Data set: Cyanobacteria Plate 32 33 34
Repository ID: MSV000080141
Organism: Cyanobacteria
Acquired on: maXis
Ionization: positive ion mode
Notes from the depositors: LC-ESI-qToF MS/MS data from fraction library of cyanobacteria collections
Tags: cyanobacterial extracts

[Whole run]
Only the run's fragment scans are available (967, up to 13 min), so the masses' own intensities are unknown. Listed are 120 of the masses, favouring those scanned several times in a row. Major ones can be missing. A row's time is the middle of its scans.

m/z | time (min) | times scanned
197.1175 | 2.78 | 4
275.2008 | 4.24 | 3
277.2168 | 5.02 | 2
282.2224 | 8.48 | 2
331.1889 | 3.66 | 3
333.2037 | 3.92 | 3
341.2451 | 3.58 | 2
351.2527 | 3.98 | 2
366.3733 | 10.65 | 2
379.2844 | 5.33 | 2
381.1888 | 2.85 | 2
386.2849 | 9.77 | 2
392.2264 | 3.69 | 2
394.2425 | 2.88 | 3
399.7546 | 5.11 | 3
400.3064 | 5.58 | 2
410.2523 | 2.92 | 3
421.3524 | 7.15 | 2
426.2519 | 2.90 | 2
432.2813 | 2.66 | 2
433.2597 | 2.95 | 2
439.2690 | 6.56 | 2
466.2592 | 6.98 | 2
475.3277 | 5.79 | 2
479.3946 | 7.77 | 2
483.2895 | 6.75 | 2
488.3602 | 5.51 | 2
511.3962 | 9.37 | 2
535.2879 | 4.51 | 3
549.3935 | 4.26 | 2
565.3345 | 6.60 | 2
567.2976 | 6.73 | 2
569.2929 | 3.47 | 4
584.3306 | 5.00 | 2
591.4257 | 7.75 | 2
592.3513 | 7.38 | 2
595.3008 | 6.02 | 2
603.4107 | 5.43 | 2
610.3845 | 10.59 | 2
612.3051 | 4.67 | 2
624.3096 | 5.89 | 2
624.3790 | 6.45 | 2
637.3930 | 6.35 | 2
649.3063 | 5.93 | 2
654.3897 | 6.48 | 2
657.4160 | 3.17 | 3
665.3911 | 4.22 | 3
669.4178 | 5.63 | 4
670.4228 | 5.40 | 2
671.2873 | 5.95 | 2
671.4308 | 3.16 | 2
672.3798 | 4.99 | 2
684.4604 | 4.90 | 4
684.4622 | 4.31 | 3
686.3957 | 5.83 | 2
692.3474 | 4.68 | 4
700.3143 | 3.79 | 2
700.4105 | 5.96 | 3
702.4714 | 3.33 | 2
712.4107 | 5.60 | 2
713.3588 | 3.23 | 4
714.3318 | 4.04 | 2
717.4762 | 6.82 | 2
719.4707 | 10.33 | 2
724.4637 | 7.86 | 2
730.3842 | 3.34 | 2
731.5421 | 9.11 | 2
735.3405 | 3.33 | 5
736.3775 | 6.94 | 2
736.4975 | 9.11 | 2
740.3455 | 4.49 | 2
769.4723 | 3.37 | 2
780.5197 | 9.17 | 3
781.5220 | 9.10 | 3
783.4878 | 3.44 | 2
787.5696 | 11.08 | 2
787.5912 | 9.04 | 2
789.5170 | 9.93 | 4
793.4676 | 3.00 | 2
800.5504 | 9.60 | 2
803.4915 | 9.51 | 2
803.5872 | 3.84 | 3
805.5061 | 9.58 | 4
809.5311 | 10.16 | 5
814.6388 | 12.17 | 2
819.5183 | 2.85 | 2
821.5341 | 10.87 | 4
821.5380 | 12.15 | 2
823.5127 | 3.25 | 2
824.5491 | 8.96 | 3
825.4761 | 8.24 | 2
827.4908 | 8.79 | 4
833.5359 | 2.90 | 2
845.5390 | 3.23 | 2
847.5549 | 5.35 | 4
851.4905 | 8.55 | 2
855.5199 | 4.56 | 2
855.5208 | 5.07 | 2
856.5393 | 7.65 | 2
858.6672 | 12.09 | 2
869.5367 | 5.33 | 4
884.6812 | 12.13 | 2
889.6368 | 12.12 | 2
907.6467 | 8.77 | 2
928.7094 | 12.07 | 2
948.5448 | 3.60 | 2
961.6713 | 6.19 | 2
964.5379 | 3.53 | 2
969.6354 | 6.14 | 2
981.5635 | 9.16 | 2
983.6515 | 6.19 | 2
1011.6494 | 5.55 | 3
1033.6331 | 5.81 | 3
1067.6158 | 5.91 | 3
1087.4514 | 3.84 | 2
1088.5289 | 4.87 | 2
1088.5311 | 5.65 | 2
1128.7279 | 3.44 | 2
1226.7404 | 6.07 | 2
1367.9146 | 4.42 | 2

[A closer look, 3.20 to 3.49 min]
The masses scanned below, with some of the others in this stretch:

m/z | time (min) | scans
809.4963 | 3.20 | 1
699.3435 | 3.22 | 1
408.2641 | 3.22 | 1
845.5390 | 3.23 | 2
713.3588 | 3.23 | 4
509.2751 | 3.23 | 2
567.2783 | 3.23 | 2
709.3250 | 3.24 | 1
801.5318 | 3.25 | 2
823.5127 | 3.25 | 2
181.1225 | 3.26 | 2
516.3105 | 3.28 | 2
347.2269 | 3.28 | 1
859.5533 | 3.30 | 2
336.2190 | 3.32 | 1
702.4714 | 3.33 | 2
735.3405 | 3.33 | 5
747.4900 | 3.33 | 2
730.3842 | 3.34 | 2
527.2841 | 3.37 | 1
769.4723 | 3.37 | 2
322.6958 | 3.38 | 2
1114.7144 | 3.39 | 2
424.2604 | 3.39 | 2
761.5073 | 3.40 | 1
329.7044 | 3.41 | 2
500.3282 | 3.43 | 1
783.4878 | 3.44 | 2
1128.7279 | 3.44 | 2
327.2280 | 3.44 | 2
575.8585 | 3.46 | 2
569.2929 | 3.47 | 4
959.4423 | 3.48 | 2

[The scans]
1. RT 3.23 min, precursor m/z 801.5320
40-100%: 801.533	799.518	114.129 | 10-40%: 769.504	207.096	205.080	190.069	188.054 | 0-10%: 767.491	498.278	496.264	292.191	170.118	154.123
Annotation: Mass differences fit CH4O to 769.504. Low-mass fragments fit 170.118 C9H16NO2+, 154.123 C9H16NO+, 114.129 C7H16N+.

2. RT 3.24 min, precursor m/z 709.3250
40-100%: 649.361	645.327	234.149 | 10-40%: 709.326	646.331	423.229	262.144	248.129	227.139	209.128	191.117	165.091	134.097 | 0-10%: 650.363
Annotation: Ion formula probably C35H50N4NaO8S+. This ion alone may not settle the call.
Peak formulas, by exact mass: m/z 134.097 C9H12N+; m/z 165.091 C10H13O2+; m/z 191.117 C11H15N2O+; m/z 209.128 C11H17N2O2+; m/z 234.149 C14H20NO2+; m/z 248.129 C14H18NO3+; m/z 262.144 C15H20NO3+; m/z 649.361 C34H50N4NaO7+ (COS lost); m/z 709.326 precursor

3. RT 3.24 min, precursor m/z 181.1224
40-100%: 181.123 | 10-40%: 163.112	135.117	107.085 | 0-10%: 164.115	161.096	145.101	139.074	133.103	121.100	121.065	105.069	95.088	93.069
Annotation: [M+H]+ of C11H16O2, probably Dihydroactinidiolide, CC1(C)CCCC2(C)OC(=O)C=C12. Class: Benzofurans.
Peak formulas, by exact mass: m/z 93.069 C7H9+ (C4H8O2 lost); m/z 105.069 C8H9+ (C3H8O2 lost); m/z 107.085 C8H11+ (C3H6O2 lost); m/z 121.065 C8H9O+ (C3H8O lost); m/z 121.100 C9H13+ (C2H4O2 lost); m/z 135.117 C10H15+ (CH2O2 lost); m/z 139.074 C8H11O2+ (C3H6 lost); m/z 145.101 C11H13+ (2 H2O lost); m/z 163.112 C11H15O+ (H2O lost); m/z 181.123 precursor
Structure candidates for C11H16O2 [M+H]+, most likely first: 0.80 Dihydroactinidiolide, CC1(C)CCCC2(C)OC(=O)C=C12; 0.20 other

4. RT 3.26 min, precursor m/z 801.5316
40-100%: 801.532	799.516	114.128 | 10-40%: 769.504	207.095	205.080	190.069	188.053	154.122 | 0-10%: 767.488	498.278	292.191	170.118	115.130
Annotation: Mass differences fit CH4O to 769.504. Low-mass fragments fit 170.118 C9H16NO2+, 114.128 C7H16N+.

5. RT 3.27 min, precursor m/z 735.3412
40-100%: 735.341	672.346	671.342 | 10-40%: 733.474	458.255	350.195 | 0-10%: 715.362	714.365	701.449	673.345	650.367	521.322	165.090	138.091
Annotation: Ion C37H52N4NaO8S+, likely [M+Na]+ of C37H52N4O8S; structure open. This ion alone may not settle the call.
Peak formulas, by exact mass: m/z 138.091 C8H12NO+; m/z 165.090 C10H13O2+; m/z 735.341 precursor

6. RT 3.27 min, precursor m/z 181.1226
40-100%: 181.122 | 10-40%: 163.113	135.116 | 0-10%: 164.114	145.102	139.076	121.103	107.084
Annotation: [M+H]+ of C11H16O2, probably Dihydroactinidiolide, CC1(C)CCCC2(C)OC(=O)C=C12. Class: Benzofurans.
Peak formulas, by exact mass: m/z 107.084 C8H11+ (C3H6O2 lost); m/z 135.116 C10H15+ (CH2O2 lost); m/z 139.076 C8H11O2+ (C3H6 lost); m/z 145.102 C11H13+ (2 H2O lost); m/z 181.122 precursor
Structure candidates for C11H16O2 [M+H]+, most likely first: 0.81 Dihydroactinidiolide, CC1(C)CCCC2(C)OC(=O)C=C12; 0.19 other

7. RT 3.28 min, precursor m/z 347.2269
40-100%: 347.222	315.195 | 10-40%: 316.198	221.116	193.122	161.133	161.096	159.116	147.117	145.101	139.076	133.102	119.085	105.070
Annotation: Low-mass fragments fit 161.133 C12H17+, 147.117 C11H15+, 145.101 C11H13+, 139.076 C8H11O2+, 133.102 C10H13+, 119.085 C9H11+, 105.070 C8H9+.

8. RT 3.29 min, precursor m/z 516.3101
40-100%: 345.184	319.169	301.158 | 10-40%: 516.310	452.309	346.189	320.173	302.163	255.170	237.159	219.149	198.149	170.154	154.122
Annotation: Ion C25H46N3O6S+, likely [M+H]+ of C25H45N3O6S; structure open. Class: Carboxylic acids and derivatives.
Peak formulas, by exact mass: m/z 154.122 C9H16NO+; m/z 170.154 C10H20NO+; m/z 198.149 C11H20NO2+; m/z 219.149 C13H19N2O+; m/z 237.159 C13H21N2O2+; m/z 255.170 C13H23N2O3+; m/z 301.158 C14H25N2O3S+; m/z 319.169 C14H27N2O4S+; m/z 345.184 C16H29N2O4S+; m/z 452.309 C24H42N3O5+ (CH4OS lost); m/z 516.310 precursor
Structure candidates for C25H45N3O6S [M+H]+, most likely first: 0.24 Carmaphycin A, CCCCCC(=O)NC(C(=O)NC(CC[S+](C)[O-])C(=O)NC(CC(C)C)C(=O)C1(C)CO1)C(C)C; 0.76 other

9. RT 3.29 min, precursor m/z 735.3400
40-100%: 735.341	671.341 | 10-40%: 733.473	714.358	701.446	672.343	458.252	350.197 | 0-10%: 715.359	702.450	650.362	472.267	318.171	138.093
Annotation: Ion C37H52N4NaO8S+, likely [M+Na]+ of C37H52N4O8S; structure open. This ion alone may not settle the call.

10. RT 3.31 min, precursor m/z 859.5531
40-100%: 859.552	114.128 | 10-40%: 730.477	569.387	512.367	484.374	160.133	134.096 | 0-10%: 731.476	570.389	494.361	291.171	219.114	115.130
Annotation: Ion C45H75N6O10+, likely [M+H]+ of C45H74N6O10; structure open. Class: Peptidomimetics.
Peak formulas, by exact mass: m/z 114.128 C7H16N+; m/z 134.096 C9H12N+; m/z 160.133 C8H18NO2+; m/z 219.114 C12H15N2O2+; m/z 291.171 C16H23N2O3+; m/z 484.374 C26H50N3O5+; m/z 859.552 precursor

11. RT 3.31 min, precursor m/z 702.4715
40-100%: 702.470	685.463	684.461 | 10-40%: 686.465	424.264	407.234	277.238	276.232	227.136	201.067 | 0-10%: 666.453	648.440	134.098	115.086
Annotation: Mass differences fit H2O to 684.461. Low-mass fragments fit 115.086 C5H11N2O+.

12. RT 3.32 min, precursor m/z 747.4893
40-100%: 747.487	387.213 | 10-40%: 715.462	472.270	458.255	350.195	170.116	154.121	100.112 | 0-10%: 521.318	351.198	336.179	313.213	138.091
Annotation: Likely Symplostatin 3, CCC(C)C(C(CC(=O)N1CCCC1C(OC)C(C)C(=O)OC(Cc1ccccc1)C(=O)O)OC)N(C)C(=O)C(NC(=O)C(C(C)C)N(C)C)C(C)C or a close isomer (C40H66N4O9, [M+H]+).
Peak formulas, by exact mass: m/z 100.112 C6H14N+; m/z 138.091 C8H12NO+; m/z 313.213 C16H29N2O4+; m/z 336.179 C18H26NO5+; m/z 350.195 C19H28NO5+; m/z 387.213 C18H31N2O7+; m/z 458.255 C26H36NO6+; m/z 472.270 C27H38NO6+; m/z 521.318 C23H45N4O9+; m/z 715.462 C39H63N4O8+ (CH4O lost); m/z 747.487 precursor

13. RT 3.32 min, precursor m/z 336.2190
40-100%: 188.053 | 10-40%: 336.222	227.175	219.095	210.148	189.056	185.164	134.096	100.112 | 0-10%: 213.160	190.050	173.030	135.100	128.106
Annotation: Low-mass fragments fit 134.096 C9H12N+, 100.112 C6H14N+.

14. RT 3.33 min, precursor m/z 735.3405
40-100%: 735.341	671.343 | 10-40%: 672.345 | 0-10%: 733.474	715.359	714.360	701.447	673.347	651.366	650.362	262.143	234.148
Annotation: Ion C37H52N4NaO8S+, likely [M+Na]+ of C37H52N4O8S; structure open. This ion alone may not settle the call.

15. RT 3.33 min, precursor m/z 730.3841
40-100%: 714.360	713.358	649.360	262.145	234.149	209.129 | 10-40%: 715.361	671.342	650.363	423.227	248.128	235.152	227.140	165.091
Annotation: Appears at about the same time as scan 5, and together they fit one molecule, C37H52N4O8S, as [M+Na]+ there and [M+NH4]+ here. The ion is then C37H56N5O8S+.
Peak formulas, by exact mass: m/z 165.091 C10H13O2+; m/z 209.129 C11H17N2O2+; m/z 227.140 C11H19N2O3+; m/z 234.149 C14H20NO2+; m/z 248.128 C14H18NO3+; m/z 262.145 C15H20NO3+; m/z 713.358 C37H53N4O8S+ (NH3 lost)

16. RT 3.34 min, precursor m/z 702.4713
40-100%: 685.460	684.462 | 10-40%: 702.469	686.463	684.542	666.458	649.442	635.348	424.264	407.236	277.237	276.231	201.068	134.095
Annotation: Mass differences fit H2O to 684.462.

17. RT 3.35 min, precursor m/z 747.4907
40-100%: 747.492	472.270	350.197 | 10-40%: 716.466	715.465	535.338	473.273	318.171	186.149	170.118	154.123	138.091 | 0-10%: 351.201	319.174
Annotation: Ion C40H67N4O9+, likely [M+H]+ of C40H66N4O9; structure open. Class: Peptidomimetics.
Peak formulas, by exact mass: m/z 138.091 C8H12NO+; m/z 154.123 C9H16NO+; m/z 170.118 C9H16NO2+; m/z 186.149 C10H20NO2+; m/z 318.171 C18H24NO4+; m/z 350.197 C19H28NO5+; m/z 472.270 C27H38NO6+; m/z 535.338 C29H47N2O7+; m/z 715.465 C39H63N4O8+ (CH4O lost); m/z 747.492 precursor

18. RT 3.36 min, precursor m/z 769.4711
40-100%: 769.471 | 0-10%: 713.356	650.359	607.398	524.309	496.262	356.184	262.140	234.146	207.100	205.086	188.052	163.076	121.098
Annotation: Elutes with scan 12, and the two masses fit one molecule, C40H66N4O9, as [M+H]+ there and [M+Na]+ here. That would make the ion C40H66N4NaO9+.
Peak formulas, by exact mass: m/z 163.076 C10H11O2+; m/z 205.086 C12H13O3+; m/z 207.100 C10H16NaO3+; m/z 769.471 precursor

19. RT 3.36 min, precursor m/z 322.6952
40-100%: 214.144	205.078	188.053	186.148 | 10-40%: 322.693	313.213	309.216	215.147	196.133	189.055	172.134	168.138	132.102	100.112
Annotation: Low-mass fragments fit 100.112 C6H14N+.

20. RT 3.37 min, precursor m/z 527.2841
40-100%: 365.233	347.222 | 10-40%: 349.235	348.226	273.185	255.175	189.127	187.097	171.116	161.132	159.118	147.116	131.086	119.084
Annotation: Ion formula probably C27H43O10+.
Peak formulas, by exact mass: m/z 131.086 C10H11+; m/z 147.116 C11H15+; m/z 159.118 C12H15+; m/z 161.132 C12H17+; m/z 187.097 C9H15O4+; m/z 189.127 C13H17O+; m/z 255.175 C18H23O+; m/z 273.185 C18H25O2+; m/z 347.222 C21H31O4+; m/z 349.235 C21H33O4+; m/z 365.233 C21H33O5+

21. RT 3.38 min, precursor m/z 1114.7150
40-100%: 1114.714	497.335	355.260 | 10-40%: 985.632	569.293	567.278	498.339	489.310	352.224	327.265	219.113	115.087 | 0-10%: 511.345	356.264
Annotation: Low-mass fragments fit 115.087 C5H11N2O+.

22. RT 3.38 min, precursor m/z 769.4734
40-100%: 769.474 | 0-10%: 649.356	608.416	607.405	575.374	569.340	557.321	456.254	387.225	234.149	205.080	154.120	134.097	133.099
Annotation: Elutes with scan 12, and together they fit one molecule, C40H66N4O9, as [M+H]+ there and [M+Na]+ here. So this ion is probably C40H66N4NaO9+.
Peak formulas, by exact mass: m/z 134.097 C9H12N+; m/z 154.120 C7H17NNaO+; m/z 205.080 C5H14N2NaO5+; m/z 234.149 C14H20NO2+; m/z 456.254 C21H39NNaO8+; m/z 769.474 precursor

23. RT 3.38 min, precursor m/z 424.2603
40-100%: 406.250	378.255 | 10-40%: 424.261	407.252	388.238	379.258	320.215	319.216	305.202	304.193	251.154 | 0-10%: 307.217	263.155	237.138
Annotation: Ion C25H34N3O3+, likely [M+H]+ of C25H33N3O3; structure open.
Peak formulas, by exact mass: m/z 237.138 C16H17N2+; m/z 251.154 C17H19N2+; m/z 263.155 C18H19N2+; m/z 304.193 C21H24N2+•; m/z 305.202 C21H25N2+; m/z 307.217 C21H27N2+; m/z 319.216 C22H27N2+; m/z 320.215 C23H28O+•; m/z 378.255 C24H32N3O+ (CH2O2 lost); m/z 388.238 C25H30N3O+ (2 H2O lost); m/z 406.250 C25H32N3O2+ (H2O lost); m/z 424.261 precursor

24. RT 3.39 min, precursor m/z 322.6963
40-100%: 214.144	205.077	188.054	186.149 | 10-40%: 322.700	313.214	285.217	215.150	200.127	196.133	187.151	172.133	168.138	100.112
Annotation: Low-mass fragments fit 100.112 C6H14N+.

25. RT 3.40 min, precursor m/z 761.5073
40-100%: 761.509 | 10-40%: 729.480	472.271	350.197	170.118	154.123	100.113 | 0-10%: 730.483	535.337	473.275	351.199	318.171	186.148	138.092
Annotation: Ion C41H69N4O9+, likely [M+H]+ of C41H68N4O9; structure open. Class: Peptidomimetics.
Peak formulas, by exact mass: m/z 100.113 C6H14N+; m/z 138.092 C8H12NO+; m/z 154.123 C9H16NO+; m/z 170.118 C9H16NO2+; m/z 186.148 C10H20NO2+; m/z 318.171 C18H24NO4+; m/z 350.197 C19H28NO5+; m/z 472.271 C27H38NO6+; m/z 535.337 C29H47N2O7+; m/z 729.480 C40H65N4O8+ (CH4O lost); m/z 761.509 precursor
Structure candidates for C41H68N4O9 [M+H]+, most likely first: 0.16 CCC(C)C(C(CC(=O)N1CCCC1C(OC)C(C)C(=O)OC(Cc1ccccc1)C(=O)OC)OC)N(C)C(=O)C(NC(=O)C(C(C)C)N(C)C)C(C)C (in silico); 0.84 other

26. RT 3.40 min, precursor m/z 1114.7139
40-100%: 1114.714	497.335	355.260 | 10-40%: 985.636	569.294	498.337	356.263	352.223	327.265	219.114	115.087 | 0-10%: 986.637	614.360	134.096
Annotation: Low-mass fragments fit 115.087 C5H11N2O+.

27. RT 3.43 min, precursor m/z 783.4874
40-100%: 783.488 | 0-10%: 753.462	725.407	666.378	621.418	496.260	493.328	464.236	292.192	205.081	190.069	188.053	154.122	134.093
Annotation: Comes out with scan 25, and together they fit one molecule, C41H68N4O9, as [M+H]+ there and [M+Na]+ here. That would make the ion C41H68N4NaO9+.
Peak formulas, by exact mass: m/z 154.122 C9H16NO+; m/z 188.053 C5H11NNaO5+; m/z 190.069 C5H13NNaO5+; m/z 205.081 C7H13N2O5+; m/z 292.192 C17H26NO3+; m/z 496.260 C22H39N3NaO8+; m/z 725.407 C37H58N4NaO9+ (C4H10 lost); m/z 783.488 precursor

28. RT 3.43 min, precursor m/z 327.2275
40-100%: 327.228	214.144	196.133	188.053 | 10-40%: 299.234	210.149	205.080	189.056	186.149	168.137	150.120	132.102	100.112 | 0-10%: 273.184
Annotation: Low-mass fragments fit 100.112 C6H14N+.

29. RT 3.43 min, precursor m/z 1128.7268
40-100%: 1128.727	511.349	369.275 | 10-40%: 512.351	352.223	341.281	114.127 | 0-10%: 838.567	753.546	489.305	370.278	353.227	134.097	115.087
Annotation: Low-mass fragments fit 134.097 C9H12N+, 115.087 C5H11N2O+, 114.127 C7H16N+.

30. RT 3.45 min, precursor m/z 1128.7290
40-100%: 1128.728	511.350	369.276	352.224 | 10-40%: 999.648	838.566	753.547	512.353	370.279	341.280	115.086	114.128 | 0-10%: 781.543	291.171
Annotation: Low-mass fragments fit 115.086 C5H11N2O+, 114.128 C7H16N+.

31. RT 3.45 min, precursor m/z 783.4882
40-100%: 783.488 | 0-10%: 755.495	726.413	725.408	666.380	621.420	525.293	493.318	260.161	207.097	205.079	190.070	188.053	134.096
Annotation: Elutes with scan 25, and the two masses fit one molecule, C41H68N4O9, as [M+H]+ there and [M+Na]+ here. The ion is then C41H68N4NaO9+.
Peak formulas, by exact mass: m/z 134.096 C9H12N+; m/z 188.053 C5H11NNaO5+; m/z 190.070 C7H12NO5+; m/z 205.079 C5H14N2NaO5+; m/z 207.097 C7H15N2O5+; m/z 666.380 C36H55N2NaO8+•; m/z 725.408 C37H58N4NaO9+ (C4H10 lost); m/z 726.413 C37H59N4NaO9+•; m/z 755.495 C40H68N4NaO8+ (CO lost); m/z 783.488 precursor

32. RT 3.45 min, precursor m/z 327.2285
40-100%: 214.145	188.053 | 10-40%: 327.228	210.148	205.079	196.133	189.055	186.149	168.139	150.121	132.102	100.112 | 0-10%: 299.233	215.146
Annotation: Low-mass fragments fit 168.139 C10H18NO+, 100.112 C6H14N+.

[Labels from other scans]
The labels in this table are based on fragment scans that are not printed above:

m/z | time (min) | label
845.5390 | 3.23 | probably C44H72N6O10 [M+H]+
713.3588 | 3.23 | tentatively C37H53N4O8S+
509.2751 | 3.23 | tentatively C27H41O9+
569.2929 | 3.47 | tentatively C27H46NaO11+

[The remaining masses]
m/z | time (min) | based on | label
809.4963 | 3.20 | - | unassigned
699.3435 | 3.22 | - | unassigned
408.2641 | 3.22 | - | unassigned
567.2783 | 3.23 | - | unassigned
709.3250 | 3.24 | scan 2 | tentatively C35H50N4NaO8S+
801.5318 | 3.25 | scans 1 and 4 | unassigned
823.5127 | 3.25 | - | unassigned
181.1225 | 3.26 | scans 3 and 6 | likely Dihydroactinidiolide, C11H16O2 [M+H]+
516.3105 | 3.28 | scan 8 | probably C25H45N3O6S [M+H]+
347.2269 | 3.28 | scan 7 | unassigned
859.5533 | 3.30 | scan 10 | probably C45H74N6O10 [M+H]+
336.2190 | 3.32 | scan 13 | unassigned
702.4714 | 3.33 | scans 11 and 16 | unassigned
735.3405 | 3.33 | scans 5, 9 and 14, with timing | probably [M+Na]+ of the molecule that gives 730.3842 (C37H52N4O8S)
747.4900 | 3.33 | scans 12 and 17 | likely Symplostatin 3 or an isomer, C40H66N4O9 [M+H]+
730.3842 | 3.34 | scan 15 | probably C37H52N4O8S [M+NH4]+
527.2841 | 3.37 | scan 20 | tentatively C27H43O10+
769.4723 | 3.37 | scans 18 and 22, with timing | probably [M+Na]+ of the molecule that gives 747.4900 (likely Symplostatin 3 or an isomer)
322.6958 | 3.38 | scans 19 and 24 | unassigned
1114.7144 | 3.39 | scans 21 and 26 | unassigned
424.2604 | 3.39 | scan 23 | probably C25H33N3O3 [M+H]+
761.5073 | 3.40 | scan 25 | probably C41H68N4O9 [M+H]+
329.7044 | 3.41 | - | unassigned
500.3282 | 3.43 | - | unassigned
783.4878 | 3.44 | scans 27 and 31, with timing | probably [M+Na]+ of the molecule that gives 761.5073 (C41H68N4O9)
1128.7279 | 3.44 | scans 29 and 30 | unassigned
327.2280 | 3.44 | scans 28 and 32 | unassigned
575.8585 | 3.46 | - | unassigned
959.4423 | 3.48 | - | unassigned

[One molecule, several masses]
- At 3.33 min, 2 masses probably come from one molecule, likely Symplostatin 3 or an isomer (C40H66N4O9): 747.4900 [M+H]+ and 769.4723 [M+Na]+.
- At 3.34 min, 2 masses probably come from one molecule, C37H52N4O8S: 730.3842 [M+NH4]+ and 735.3405 [M+Na]+.
- At 3.40 min, 2 masses probably come from one molecule, C41H68N4O9: 761.5073 [M+H]+ and 783.4878 [M+Na]+.